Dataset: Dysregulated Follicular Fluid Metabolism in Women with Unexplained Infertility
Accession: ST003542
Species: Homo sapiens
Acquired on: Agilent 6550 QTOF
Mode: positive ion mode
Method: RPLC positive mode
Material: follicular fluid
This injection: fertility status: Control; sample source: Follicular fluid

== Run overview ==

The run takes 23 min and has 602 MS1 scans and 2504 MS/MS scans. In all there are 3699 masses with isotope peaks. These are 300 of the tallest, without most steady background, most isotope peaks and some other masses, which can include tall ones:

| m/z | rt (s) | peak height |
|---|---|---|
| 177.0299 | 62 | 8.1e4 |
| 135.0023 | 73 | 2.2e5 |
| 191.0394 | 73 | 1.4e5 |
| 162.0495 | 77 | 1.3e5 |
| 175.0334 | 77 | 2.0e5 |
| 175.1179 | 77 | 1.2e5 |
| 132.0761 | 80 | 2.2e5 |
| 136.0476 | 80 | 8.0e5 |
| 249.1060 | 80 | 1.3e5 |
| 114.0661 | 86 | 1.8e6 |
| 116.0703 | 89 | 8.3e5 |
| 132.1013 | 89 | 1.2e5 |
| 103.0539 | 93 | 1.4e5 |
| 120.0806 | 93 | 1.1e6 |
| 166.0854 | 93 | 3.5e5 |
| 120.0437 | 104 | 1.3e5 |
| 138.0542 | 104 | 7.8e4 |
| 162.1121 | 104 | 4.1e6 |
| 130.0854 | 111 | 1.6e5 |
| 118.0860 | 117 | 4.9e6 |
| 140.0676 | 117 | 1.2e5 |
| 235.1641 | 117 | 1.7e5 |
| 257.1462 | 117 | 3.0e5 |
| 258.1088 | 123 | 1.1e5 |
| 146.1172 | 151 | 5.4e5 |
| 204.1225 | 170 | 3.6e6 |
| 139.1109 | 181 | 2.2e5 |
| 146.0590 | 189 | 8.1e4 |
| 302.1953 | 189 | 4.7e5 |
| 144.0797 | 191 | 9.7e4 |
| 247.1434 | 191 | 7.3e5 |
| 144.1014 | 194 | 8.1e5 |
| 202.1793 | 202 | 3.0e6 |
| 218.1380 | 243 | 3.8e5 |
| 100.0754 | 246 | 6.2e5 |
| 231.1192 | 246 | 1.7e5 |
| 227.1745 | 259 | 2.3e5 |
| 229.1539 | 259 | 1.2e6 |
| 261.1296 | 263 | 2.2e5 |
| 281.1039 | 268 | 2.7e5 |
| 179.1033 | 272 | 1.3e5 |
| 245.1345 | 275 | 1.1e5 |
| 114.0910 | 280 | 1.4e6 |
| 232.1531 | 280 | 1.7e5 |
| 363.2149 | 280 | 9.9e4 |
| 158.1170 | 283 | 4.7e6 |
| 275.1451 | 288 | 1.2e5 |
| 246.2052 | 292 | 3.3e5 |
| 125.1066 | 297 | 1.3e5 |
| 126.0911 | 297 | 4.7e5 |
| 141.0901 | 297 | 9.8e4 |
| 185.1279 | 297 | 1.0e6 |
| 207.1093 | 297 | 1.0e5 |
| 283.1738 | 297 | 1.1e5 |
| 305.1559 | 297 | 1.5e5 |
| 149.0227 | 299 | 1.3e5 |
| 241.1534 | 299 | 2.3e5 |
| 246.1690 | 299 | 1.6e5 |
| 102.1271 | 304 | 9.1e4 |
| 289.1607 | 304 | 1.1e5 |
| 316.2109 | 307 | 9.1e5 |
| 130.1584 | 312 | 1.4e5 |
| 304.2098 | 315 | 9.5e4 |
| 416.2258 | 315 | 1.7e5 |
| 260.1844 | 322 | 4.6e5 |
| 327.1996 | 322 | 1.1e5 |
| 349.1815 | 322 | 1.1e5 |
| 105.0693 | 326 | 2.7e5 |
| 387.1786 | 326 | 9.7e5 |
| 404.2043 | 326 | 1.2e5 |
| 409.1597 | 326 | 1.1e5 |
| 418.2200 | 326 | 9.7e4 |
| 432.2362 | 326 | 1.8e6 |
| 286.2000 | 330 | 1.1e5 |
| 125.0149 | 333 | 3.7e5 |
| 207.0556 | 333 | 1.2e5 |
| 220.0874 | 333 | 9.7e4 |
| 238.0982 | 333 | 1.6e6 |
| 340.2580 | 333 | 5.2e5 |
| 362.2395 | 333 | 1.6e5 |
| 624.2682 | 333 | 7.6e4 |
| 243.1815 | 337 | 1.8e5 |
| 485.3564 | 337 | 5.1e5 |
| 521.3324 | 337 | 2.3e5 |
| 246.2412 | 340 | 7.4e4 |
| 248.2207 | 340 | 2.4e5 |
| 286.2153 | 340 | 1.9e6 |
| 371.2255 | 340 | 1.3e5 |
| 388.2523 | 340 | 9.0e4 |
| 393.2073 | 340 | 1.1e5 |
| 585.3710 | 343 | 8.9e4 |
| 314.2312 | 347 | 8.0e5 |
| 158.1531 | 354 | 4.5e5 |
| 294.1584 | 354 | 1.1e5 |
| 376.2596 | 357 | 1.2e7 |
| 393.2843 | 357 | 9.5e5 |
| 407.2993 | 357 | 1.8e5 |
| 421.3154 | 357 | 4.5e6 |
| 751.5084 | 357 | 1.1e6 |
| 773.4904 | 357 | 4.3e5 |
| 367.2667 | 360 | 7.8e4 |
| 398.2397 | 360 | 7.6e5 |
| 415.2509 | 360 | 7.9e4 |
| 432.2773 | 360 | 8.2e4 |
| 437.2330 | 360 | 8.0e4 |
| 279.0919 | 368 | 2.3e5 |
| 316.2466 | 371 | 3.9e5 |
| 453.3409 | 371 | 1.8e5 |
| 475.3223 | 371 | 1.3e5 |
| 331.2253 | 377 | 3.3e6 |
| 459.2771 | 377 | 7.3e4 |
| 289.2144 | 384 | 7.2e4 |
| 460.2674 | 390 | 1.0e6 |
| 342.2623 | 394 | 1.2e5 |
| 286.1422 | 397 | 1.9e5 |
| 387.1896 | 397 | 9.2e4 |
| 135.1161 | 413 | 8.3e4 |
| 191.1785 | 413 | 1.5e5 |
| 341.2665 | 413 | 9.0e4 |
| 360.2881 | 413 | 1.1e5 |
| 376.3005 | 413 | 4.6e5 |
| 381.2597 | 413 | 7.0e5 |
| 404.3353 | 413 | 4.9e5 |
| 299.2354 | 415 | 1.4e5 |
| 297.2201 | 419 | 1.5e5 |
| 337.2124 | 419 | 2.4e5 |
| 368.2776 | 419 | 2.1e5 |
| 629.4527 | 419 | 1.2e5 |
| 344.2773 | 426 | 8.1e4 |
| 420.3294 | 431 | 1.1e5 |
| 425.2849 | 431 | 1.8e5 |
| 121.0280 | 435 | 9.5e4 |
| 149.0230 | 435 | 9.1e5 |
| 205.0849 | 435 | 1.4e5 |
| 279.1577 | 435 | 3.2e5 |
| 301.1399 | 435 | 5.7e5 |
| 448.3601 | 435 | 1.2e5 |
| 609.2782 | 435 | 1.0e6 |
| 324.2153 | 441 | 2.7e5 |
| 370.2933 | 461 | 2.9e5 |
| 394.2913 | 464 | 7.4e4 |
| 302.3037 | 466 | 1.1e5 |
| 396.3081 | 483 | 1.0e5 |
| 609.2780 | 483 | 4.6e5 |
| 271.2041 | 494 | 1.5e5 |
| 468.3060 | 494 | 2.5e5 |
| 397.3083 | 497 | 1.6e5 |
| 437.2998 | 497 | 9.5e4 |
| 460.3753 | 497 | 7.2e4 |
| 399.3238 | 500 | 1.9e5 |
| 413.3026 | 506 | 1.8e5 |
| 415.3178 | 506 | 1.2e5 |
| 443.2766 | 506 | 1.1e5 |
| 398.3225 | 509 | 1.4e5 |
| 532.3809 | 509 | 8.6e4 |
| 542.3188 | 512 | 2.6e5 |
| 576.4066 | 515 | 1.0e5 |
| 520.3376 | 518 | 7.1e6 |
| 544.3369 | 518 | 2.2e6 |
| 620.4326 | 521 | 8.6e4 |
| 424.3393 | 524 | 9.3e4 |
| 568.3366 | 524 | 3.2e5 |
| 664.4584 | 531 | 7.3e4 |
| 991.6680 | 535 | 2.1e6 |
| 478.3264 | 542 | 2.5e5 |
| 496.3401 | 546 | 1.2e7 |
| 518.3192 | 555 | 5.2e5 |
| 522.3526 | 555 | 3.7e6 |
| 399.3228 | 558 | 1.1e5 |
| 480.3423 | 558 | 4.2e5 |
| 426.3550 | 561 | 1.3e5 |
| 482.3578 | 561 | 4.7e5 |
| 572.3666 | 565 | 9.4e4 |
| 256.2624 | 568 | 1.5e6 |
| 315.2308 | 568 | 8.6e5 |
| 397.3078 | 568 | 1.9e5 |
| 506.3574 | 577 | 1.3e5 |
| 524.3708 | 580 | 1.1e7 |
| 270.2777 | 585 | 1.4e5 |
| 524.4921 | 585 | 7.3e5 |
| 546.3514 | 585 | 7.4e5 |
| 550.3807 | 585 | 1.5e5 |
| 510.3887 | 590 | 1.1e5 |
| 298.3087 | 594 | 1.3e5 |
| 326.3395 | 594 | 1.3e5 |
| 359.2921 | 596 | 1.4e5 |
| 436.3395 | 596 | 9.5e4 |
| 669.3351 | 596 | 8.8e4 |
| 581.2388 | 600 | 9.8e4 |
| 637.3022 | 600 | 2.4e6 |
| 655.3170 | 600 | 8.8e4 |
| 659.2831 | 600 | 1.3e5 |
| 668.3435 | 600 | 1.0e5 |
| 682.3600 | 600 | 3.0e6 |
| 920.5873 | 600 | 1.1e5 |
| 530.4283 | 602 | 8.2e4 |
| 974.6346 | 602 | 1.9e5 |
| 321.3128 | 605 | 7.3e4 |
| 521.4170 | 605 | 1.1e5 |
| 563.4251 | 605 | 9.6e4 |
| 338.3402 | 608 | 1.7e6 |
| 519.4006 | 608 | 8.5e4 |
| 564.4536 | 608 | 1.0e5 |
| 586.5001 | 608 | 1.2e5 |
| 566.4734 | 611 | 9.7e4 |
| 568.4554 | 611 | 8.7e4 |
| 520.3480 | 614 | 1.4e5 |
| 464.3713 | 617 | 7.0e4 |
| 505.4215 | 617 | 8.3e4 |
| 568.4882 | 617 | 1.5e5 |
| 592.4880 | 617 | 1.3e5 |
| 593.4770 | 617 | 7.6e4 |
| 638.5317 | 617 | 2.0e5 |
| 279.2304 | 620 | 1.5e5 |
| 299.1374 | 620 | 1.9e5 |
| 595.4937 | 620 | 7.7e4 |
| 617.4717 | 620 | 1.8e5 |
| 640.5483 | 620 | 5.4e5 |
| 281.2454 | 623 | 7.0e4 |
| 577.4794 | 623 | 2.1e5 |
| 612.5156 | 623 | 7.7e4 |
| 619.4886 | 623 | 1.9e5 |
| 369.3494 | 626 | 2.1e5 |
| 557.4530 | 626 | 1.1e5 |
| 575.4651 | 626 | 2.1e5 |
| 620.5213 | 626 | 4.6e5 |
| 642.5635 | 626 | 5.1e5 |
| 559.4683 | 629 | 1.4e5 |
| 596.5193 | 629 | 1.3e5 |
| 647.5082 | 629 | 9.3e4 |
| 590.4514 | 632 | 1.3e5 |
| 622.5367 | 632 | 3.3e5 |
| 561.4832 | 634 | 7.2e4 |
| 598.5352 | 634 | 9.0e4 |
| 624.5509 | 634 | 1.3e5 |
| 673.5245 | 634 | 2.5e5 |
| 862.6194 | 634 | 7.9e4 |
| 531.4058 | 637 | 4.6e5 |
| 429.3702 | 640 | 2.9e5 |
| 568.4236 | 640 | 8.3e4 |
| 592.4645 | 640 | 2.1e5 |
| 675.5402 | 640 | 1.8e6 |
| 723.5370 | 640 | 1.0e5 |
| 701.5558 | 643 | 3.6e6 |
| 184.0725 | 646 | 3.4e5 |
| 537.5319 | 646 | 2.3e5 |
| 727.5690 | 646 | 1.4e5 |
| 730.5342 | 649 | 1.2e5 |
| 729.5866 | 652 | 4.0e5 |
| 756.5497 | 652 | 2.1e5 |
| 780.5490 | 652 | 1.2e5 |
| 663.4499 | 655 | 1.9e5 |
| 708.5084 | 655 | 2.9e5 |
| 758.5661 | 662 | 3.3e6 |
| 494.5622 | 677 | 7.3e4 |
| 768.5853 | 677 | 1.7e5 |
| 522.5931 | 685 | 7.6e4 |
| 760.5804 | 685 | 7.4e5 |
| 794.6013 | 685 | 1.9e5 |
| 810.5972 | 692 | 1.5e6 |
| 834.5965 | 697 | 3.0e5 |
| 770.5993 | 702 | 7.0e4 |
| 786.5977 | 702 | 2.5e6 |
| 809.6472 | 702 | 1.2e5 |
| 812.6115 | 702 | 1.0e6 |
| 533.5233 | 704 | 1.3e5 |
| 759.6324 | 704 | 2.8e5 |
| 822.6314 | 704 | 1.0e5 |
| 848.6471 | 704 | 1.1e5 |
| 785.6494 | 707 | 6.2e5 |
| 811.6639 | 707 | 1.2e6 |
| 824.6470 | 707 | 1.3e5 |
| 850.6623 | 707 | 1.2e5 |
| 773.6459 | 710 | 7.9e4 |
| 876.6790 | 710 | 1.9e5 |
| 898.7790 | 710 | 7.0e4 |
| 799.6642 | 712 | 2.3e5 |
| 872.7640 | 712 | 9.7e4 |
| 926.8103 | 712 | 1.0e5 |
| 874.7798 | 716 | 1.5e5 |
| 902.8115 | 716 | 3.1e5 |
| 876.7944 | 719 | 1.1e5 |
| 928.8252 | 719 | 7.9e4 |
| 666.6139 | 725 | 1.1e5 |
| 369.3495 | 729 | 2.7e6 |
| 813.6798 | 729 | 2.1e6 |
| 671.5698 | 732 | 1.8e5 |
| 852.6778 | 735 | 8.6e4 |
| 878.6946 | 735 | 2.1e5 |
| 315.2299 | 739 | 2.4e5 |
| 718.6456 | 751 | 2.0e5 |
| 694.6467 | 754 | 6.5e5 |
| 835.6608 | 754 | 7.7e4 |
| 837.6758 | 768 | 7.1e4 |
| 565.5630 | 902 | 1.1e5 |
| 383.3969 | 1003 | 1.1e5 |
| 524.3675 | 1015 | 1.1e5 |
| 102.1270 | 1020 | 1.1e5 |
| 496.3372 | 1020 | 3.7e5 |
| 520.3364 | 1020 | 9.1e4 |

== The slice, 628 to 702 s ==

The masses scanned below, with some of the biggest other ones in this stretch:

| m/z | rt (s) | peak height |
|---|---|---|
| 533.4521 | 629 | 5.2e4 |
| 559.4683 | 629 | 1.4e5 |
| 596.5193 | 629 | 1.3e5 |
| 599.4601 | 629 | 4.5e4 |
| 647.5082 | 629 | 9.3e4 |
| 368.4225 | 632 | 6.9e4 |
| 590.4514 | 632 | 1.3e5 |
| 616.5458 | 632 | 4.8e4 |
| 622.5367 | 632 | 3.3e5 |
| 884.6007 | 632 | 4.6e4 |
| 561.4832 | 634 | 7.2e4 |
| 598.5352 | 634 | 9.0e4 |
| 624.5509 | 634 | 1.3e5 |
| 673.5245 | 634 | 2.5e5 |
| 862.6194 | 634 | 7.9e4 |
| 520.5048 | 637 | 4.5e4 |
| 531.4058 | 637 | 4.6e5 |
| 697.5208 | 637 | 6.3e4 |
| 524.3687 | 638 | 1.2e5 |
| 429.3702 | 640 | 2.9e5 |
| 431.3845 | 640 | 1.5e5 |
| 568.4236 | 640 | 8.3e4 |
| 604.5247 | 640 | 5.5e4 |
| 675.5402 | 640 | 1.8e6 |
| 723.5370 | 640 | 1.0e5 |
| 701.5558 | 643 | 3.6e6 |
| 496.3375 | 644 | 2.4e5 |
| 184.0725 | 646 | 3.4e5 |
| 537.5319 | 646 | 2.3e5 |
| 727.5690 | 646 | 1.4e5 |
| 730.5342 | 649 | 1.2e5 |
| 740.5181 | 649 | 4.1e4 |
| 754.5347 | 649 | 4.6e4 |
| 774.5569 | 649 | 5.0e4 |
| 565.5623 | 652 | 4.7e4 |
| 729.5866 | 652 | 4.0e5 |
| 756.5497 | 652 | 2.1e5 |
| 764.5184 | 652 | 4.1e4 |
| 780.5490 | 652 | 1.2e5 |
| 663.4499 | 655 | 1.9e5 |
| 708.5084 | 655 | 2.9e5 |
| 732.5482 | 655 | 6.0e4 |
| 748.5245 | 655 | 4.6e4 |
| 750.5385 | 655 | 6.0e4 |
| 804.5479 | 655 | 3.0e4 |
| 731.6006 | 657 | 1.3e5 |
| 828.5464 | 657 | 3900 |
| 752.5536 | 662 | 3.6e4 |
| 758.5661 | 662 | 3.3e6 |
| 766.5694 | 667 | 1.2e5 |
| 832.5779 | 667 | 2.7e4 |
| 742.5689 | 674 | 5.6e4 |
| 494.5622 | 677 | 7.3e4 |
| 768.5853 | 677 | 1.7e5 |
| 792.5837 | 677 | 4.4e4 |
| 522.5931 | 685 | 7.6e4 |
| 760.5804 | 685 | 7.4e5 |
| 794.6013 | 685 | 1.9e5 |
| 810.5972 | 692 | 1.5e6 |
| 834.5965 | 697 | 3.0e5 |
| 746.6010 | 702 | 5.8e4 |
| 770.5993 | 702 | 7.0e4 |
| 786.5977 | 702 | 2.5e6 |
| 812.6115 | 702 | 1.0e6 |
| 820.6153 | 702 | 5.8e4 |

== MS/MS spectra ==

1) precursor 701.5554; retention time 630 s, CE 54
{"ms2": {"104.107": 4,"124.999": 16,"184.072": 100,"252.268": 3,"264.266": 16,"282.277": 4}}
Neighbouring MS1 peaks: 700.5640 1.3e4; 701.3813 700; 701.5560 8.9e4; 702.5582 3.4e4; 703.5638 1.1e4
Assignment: [M+H]+ of SM 34:2;O2, C39H77N2O6P (rule-based lipid annotation). Only the total of carbons and double bonds is known.
Assigned peaks: 124.999 C2H6O4P+; 184.072 C5H15NO4P+; 264.266 C18H34N+

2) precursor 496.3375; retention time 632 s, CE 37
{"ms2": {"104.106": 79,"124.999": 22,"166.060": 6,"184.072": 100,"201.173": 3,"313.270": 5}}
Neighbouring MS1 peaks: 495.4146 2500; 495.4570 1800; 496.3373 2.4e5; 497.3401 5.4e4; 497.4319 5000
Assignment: Fragments are those of a lysophosphatidylcholine. Mass fits LPC 16:0, C24H50NO7P, as [M+H]+. The spectrum gives chain length, not branching or attachment site.
Assigned peaks: 104.106 C5H14NO+; 124.999 C2H6O4P+; 184.072 C5H15NO4P+

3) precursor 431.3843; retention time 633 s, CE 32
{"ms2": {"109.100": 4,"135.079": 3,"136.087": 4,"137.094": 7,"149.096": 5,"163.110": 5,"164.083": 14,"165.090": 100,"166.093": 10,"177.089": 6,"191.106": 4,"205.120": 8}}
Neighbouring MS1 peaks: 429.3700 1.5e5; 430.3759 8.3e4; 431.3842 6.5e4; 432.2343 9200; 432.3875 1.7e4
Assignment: [M+H]+ of C29H50O2: alpha-Tocopherol, Cc1c(C)c2c(c(C)c1O)CCC(C)(CCCC(C)CCCC(C)CCCC(C)C)O2, or an isomer much like it. Confidence 0.90. Likely class: Prenol lipids.
Assigned peaks: 109.100 C8H13+; 137.094 C9H13O+; 149.096 C10H13O+; 163.110 C11H15O+; 164.083 C10H12O2+•; 165.090 C10H13O2+; 177.089 C11H13O2+; 205.120 C13H17O2+
Candidates for C29H50O2 [M+H]+, with the chance of each: 13% alpha-Tocopherol, Cc1c(C)c2c(c(C)c1O)CCC(C)(CCCC(C)CCCC(C)CCCC(C)C)O2; 87% other

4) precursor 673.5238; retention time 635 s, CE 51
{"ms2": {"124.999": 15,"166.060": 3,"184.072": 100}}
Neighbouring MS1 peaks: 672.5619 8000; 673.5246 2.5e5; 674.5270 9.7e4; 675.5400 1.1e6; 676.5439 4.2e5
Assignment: SM 32:2;O2, C37H73N2O6P, [M+H]+; sphingomyelin by its class-specific fragments.
Assigned peaks: 124.999 C2H6O4P+; 184.072 C5H15NO4P+

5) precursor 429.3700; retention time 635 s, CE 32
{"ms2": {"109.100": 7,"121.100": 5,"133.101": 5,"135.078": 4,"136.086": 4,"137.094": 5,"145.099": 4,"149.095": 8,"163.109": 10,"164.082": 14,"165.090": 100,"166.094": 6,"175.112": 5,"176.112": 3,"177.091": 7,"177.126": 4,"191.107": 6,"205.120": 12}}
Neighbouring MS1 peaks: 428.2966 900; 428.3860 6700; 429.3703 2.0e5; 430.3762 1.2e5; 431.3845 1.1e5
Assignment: Ion C29H49O2+, likely [M+H]+ of C29H48O2; structure open. Confidence 0.84.
Assigned peaks: 109.100 C8H13+; 121.100 C9H13+; 133.101 C10H13+; 149.095 C10H13O+; 164.082 C10H12O2+•; 165.090 C10H13O2+; 177.126 C12H17O+; 205.120 C13H17O2+

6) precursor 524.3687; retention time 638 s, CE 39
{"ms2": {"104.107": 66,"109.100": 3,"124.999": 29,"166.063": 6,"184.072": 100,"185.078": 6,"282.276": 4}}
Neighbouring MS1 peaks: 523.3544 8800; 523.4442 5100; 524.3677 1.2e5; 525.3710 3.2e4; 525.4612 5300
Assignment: [M+H]+ of LPC 18:0, C26H54NO7P (rule-based lipid annotation). The spectrum gives chain length, not branching or attachment site.
Assigned peaks: 104.107 C5H14NO+; 124.999 C2H6O4P+; 184.072 C5H15NO4P+

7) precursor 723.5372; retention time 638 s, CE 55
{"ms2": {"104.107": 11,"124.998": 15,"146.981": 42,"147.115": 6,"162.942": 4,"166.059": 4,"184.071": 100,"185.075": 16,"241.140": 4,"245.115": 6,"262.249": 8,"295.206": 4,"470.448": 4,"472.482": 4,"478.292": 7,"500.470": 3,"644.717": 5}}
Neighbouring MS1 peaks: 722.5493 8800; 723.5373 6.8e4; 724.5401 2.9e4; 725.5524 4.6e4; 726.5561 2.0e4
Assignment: Comes out with scan 1, and the two masses fit one molecule, C39H77N2O6P, as [M+H]+ there and [M+Na]+ here. That would make the ion C39H77N2NaO6P+.
Assigned peaks: 104.107 C5H14NO+; 146.981 C2H5NaO4P+; 147.115 C11H15+; 262.249 C16H33NNa+

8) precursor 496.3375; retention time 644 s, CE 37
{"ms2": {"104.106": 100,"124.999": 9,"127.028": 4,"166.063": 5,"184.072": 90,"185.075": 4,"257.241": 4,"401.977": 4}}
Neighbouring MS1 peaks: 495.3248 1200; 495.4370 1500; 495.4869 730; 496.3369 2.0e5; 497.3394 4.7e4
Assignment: Level 3: LPC 16:0 | C24H50NO7P | [M+H]+.
Assigned peaks: 104.106 C5H14NO+; 124.999 C2H6O4P+; 166.063 C12H8N+; 184.072 C5H15NO4P+

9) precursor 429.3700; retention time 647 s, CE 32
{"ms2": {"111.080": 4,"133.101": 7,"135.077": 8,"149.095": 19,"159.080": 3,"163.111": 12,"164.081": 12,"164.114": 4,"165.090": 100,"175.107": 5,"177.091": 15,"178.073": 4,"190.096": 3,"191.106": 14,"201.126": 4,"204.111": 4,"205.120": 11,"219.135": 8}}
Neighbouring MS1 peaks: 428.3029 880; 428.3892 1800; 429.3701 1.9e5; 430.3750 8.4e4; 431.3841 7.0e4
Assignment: Ion formula C29H49O2+; adduct and structure open. Confidence 0.96. Likely class: Prenol lipids.
Assigned peaks: 133.101 C10H13+; 149.095 C10H13O+; 163.111 C11H15O+; 165.090 C10H13O2+; 191.106 C12H15O2+; 201.126 C14H17O+

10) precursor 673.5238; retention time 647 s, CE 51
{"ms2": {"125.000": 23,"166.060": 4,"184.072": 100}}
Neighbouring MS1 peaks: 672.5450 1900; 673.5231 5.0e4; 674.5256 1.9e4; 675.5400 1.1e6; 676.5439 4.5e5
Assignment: SM 32:2;O2, C37H73N2O6P, [M+H]+; sphingomyelin by its class-specific fragments. Only the total of carbons and double bonds is known.
Assigned peaks: 125.000 C2H6O4P+; 184.072 C5H15NO4P+

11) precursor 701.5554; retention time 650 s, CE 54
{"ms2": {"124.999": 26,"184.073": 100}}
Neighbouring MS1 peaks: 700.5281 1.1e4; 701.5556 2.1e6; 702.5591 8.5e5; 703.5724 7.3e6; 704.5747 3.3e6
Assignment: Lipid SM 34:2;O2 (C39H77N2O6P, [M+H]+); chains and positions are not fixed. Confidence 0.99.
Assigned peaks: 124.999 C2H6O4P+; 184.073 C5H15NO4P+

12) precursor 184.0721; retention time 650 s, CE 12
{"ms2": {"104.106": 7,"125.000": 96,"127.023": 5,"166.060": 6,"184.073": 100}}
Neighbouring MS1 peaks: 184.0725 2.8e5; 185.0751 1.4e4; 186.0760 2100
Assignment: This mass peaks at the same time as that of scan 1, which has this ion among its fragments, so it may be a piece formed before the scan. Going by this scan only: Ion formula C5H15NO4P+; adduct and structure open. May be an in-source fragment. Confidence 1.00.
Assigned peaks: 104.106 C5H14NO+ (loss of HPO3); 125.000 C2H6O4P+ (loss of C3H9N); 184.073 precursor

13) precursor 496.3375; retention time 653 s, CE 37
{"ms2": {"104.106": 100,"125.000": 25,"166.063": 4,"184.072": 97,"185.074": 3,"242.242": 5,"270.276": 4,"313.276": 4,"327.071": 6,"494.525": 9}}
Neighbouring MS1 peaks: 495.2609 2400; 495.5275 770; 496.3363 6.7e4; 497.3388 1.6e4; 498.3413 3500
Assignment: LPC 16:0, C24H50NO7P, [M+H]+; lysophosphatidylcholine by its class-specific fragments. The spectrum gives chain length, not branching or attachment site.
Assigned peaks: 104.106 C5H14NO+; 125.000 C2H6O4P+; 166.063 C5H13NO3P+; 184.072 C5H15NO4P+; 270.276 C17H36NO+

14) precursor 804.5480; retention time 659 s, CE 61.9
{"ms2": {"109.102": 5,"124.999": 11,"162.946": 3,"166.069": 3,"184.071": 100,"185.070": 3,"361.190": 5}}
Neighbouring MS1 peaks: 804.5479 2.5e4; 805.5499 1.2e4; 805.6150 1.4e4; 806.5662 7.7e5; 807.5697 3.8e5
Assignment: Lipid PC 38:7 (C46H78NO8P, [M+H]+); chains and positions are not fixed. Confidence 0.95.
Assigned peaks: 124.999 C2H6O4P+; 184.071 C5H15NO4P+; 361.190 C21H30O3P+

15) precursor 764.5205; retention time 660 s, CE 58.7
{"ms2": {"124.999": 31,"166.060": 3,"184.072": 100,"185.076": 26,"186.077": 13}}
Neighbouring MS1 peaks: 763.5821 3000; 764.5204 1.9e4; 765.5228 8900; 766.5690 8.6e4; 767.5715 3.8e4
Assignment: Ion formula C43H75NO8P+; adduct and structure open. Confidence 0.99. Likely class: Glycerophospholipids.
Assigned peaks: 124.999 C2H6O4P+; 184.072 C5H15NO4P+

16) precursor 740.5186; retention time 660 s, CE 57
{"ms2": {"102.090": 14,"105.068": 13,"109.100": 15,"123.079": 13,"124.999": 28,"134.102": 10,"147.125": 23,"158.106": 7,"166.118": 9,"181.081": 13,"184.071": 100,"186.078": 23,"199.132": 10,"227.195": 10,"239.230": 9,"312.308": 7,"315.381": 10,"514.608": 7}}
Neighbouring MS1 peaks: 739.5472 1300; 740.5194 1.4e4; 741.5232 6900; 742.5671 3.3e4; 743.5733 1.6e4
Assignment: Ion formula C41H75NO8P+; adduct and structure open. Confidence 0.94. Likely class: Glycerophospholipids.
Assigned peaks: 102.090 C5H12NO+; 109.100 C8H13+; 123.079 C8H11O+; 124.999 C2H6O4P+; 199.132 C11H19O3+

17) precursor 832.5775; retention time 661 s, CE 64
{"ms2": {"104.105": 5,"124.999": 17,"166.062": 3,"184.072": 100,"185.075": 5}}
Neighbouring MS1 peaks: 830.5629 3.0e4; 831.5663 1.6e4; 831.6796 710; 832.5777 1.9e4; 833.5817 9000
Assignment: Lipid: PC 40:7 (C48H82NO8P, [M+H]+). Only the total of carbons and double bonds is known.
Assigned peaks: 124.999 C2H6O4P+; 184.072 C5H15NO4P+

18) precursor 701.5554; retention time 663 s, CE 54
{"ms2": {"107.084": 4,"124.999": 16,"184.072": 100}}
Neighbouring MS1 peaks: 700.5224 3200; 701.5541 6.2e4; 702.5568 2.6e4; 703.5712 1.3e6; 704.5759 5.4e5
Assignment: [M+H]+ of SM 34:2;O2, C39H77N2O6P (rule-based lipid annotation). Sum composition; the individual chains are not resolved.
Assigned peaks: 124.999 C2H6O4P+; 184.072 C5H15NO4P+

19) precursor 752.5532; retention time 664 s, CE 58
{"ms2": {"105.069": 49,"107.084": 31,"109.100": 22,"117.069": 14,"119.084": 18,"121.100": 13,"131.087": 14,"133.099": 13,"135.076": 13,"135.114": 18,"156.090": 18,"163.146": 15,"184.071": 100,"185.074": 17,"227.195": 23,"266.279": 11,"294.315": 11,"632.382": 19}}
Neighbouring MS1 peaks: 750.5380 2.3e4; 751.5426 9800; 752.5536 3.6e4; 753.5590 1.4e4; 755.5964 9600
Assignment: Best ion formula, uncertain: C43H79NO7P+. Confidence 0.85. Likely class: Glycerophospholipids.
Assigned peaks: 105.069 C8H9+; 109.100 C8H13+; 117.069 C9H9+; 119.084 C9H11+; 121.100 C9H13+; 133.099 C10H13+; 163.146 C12H19+; 184.071 C5H15NO4P+; 294.315 C20H40N+

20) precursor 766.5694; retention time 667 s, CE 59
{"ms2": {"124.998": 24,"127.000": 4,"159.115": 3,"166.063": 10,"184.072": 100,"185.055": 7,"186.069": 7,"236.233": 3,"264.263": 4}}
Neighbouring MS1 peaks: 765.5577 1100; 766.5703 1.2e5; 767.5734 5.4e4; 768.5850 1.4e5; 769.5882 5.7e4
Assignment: Level 3: PC O-36:5 | C44H80NO7P | [M+H]+.
Assigned peaks: 124.998 C2H6O4P+; 184.072 C5H15NO4P+

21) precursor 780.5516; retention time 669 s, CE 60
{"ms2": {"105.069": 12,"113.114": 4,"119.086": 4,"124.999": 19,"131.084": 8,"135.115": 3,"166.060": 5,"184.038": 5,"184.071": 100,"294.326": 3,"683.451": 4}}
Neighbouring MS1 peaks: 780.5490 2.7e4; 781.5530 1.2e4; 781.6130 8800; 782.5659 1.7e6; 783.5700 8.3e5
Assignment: Ion C44H79NO8P+, likely [M+H]+ of C44H78NO8P; structure open. Confidence 0.95. Likely class: Glycerophospholipids.
Assigned peaks: 105.069 C8H9+; 119.086 C9H11+; 124.999 C2H6O4P+; 131.084 C10H11+; 184.038 C11H6NO2+; 184.071 C5H15NO4P+

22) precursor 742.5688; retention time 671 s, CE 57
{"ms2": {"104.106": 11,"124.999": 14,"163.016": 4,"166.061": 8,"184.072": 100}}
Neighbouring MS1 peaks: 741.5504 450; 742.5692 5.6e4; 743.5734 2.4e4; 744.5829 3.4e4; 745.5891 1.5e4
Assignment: ether phosphatidylcholine; PC O-34:3; C42H80NO7P; [M+H]+. Only the total of carbons and double bonds is known.
Assigned peaks: 104.106 C5H14NO+; 124.999 C2H6O4P+; 166.061 C5H13NO3P+; 184.072 C5H15NO4P+

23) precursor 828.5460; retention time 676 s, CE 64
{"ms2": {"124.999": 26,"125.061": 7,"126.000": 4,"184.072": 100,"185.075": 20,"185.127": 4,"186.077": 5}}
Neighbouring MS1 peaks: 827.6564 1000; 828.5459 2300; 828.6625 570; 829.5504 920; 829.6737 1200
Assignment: Ion formula C46H80NNaO8P+; adduct and structure open. Confidence 0.98. Likely class: Glycerophospholipids. Another ion of the same compound would help confirm this.

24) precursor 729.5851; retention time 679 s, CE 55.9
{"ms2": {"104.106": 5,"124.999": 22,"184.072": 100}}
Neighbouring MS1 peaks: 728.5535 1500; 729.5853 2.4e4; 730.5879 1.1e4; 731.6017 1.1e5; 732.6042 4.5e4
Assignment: Lipid: SM 36:2;O2 (C41H81N2O6P, [M+H]+). Sum composition; the individual chains are not resolved.
Assigned peaks: 104.106 C5H14NO+; 124.999 C2H6O4P+; 184.072 C5H15NO4P+

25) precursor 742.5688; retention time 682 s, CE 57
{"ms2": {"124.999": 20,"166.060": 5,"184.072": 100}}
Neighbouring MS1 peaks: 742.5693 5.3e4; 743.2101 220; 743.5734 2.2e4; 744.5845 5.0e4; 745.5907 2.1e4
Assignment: ether phosphatidylcholine; PC O-34:3; C42H80NO7P; [M+H]+. Sum composition; the individual chains are not resolved.
Assigned peaks: 124.999 C2H6O4P+; 184.072 C5H15NO4P+

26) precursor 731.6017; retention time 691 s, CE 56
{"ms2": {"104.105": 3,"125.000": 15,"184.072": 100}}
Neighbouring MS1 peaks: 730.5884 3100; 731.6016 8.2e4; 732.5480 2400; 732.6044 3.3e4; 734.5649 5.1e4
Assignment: Ion formula C41H84N2O6P+; adduct and structure open. Confidence 1.00. Likely class: Sphingolipids.
Assigned peaks: 125.000 C2H6O4P+; 184.072 C5H15NO4P+

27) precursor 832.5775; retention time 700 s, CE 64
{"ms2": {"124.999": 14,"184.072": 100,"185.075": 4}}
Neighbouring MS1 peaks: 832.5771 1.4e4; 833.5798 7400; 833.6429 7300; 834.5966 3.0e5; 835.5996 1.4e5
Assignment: Ion C48H83NO8P+, likely [M+H]+ of C48H82NO8P; structure open. Confidence 0.97. Likely class: Glycerophospholipids.
Assigned peaks: 124.999 C2H6O4P+; 184.072 C5H15NO4P+

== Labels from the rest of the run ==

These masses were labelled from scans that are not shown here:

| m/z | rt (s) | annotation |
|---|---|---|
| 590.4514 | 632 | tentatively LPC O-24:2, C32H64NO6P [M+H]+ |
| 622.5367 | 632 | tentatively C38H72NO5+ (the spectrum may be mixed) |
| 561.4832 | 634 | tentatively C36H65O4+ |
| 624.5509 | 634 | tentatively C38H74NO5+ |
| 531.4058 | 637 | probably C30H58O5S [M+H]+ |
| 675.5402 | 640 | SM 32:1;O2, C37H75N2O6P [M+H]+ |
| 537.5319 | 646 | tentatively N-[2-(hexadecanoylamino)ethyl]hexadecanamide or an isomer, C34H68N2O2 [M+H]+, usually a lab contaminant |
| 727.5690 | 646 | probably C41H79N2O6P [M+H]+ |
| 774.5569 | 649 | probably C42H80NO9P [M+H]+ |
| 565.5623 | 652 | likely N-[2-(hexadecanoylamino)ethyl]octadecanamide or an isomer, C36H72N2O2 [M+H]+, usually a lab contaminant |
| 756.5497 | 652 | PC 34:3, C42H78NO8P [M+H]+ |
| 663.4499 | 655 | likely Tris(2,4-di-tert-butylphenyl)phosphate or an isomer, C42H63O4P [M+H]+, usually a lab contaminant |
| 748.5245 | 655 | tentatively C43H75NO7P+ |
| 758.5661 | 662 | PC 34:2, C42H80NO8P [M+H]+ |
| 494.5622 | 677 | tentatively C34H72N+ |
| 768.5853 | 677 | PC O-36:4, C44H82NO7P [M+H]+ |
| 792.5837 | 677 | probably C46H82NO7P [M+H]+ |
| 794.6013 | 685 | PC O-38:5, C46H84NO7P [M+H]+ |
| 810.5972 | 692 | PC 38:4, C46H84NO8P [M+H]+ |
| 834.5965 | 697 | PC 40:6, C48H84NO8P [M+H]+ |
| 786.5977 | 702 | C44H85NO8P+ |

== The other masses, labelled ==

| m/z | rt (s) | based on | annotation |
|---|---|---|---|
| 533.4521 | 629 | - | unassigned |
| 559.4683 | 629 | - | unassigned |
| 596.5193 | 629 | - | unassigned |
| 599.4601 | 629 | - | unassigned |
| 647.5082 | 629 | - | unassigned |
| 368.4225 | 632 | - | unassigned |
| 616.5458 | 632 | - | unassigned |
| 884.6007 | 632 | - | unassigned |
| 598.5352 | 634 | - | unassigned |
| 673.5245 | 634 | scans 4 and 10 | SM 32:2;O2, C37H73N2O6P [M+H]+ |
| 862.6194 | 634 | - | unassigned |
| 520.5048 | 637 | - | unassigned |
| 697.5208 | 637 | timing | probably [M+Na]+ of the molecule that gives 675.5402 (SM 32:1;O2) |
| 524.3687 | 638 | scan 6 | LPC 18:0, C26H54NO7P [M+H]+ |
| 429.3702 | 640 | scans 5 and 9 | probably C29H48O2 [M+H]+ |
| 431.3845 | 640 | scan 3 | alpha-Tocopherol or an isomer, C29H50O2 [M+H]+ |
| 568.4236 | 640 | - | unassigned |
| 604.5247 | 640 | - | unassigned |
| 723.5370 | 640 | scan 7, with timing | probably [M+Na]+ of the molecule that gives 701.5558 (SM 34:2;O2) |
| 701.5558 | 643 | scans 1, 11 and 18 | SM 34:2;O2, C39H77N2O6P [M+H]+ |
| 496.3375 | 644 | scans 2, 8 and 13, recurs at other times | LPC 16:0, C24H50NO7P [M+H]+ (perhaps background, or a peak's tail) |
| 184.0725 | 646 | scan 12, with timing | C5H15NO4P+, probably an in-source fragment of the molecule that gives 701.5558 (SM 34:2;O2) |
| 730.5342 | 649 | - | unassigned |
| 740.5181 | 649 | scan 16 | C41H75NO8P+ |
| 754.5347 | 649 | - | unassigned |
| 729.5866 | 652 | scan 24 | SM 36:2;O2, C41H81N2O6P [M+H]+ |
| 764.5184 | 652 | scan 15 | C43H75NO8P+ |
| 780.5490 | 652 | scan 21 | probably C44H78NO8P [M+H]+ |
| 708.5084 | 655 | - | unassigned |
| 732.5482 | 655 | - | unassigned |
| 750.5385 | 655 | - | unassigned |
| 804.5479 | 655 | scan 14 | PC 38:7, C46H78NO8P [M+H]+ |
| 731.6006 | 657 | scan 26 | C41H84N2O6P+ |
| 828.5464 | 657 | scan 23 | probably C46H80NNaO8P+ |
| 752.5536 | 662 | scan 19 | tentatively C43H79NO7P+ |
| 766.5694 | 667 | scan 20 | PC O-36:5, C44H80NO7P [M+H]+ |
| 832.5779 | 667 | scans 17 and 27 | PC 40:7, C48H82NO8P [M+H]+ |
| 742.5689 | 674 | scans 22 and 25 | PC O-34:3, C42H80NO7P [M+H]+ |
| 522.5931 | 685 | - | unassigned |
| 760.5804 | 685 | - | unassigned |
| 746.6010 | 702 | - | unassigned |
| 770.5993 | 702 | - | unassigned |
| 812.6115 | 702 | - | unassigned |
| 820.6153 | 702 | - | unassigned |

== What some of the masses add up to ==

- At 640 s, 2 masses probably come from one molecule, SM 32:1;O2 (C37H75N2O6P): 675.5402 [M+H]+ and 697.5208 [M+Na]+.
- At 643 s, 3 masses probably come from one molecule, SM 34:2;O2 (C39H77N2O6P): 701.5558 [M+H]+, 723.5370 [M+Na]+ and 184.0725 fragment.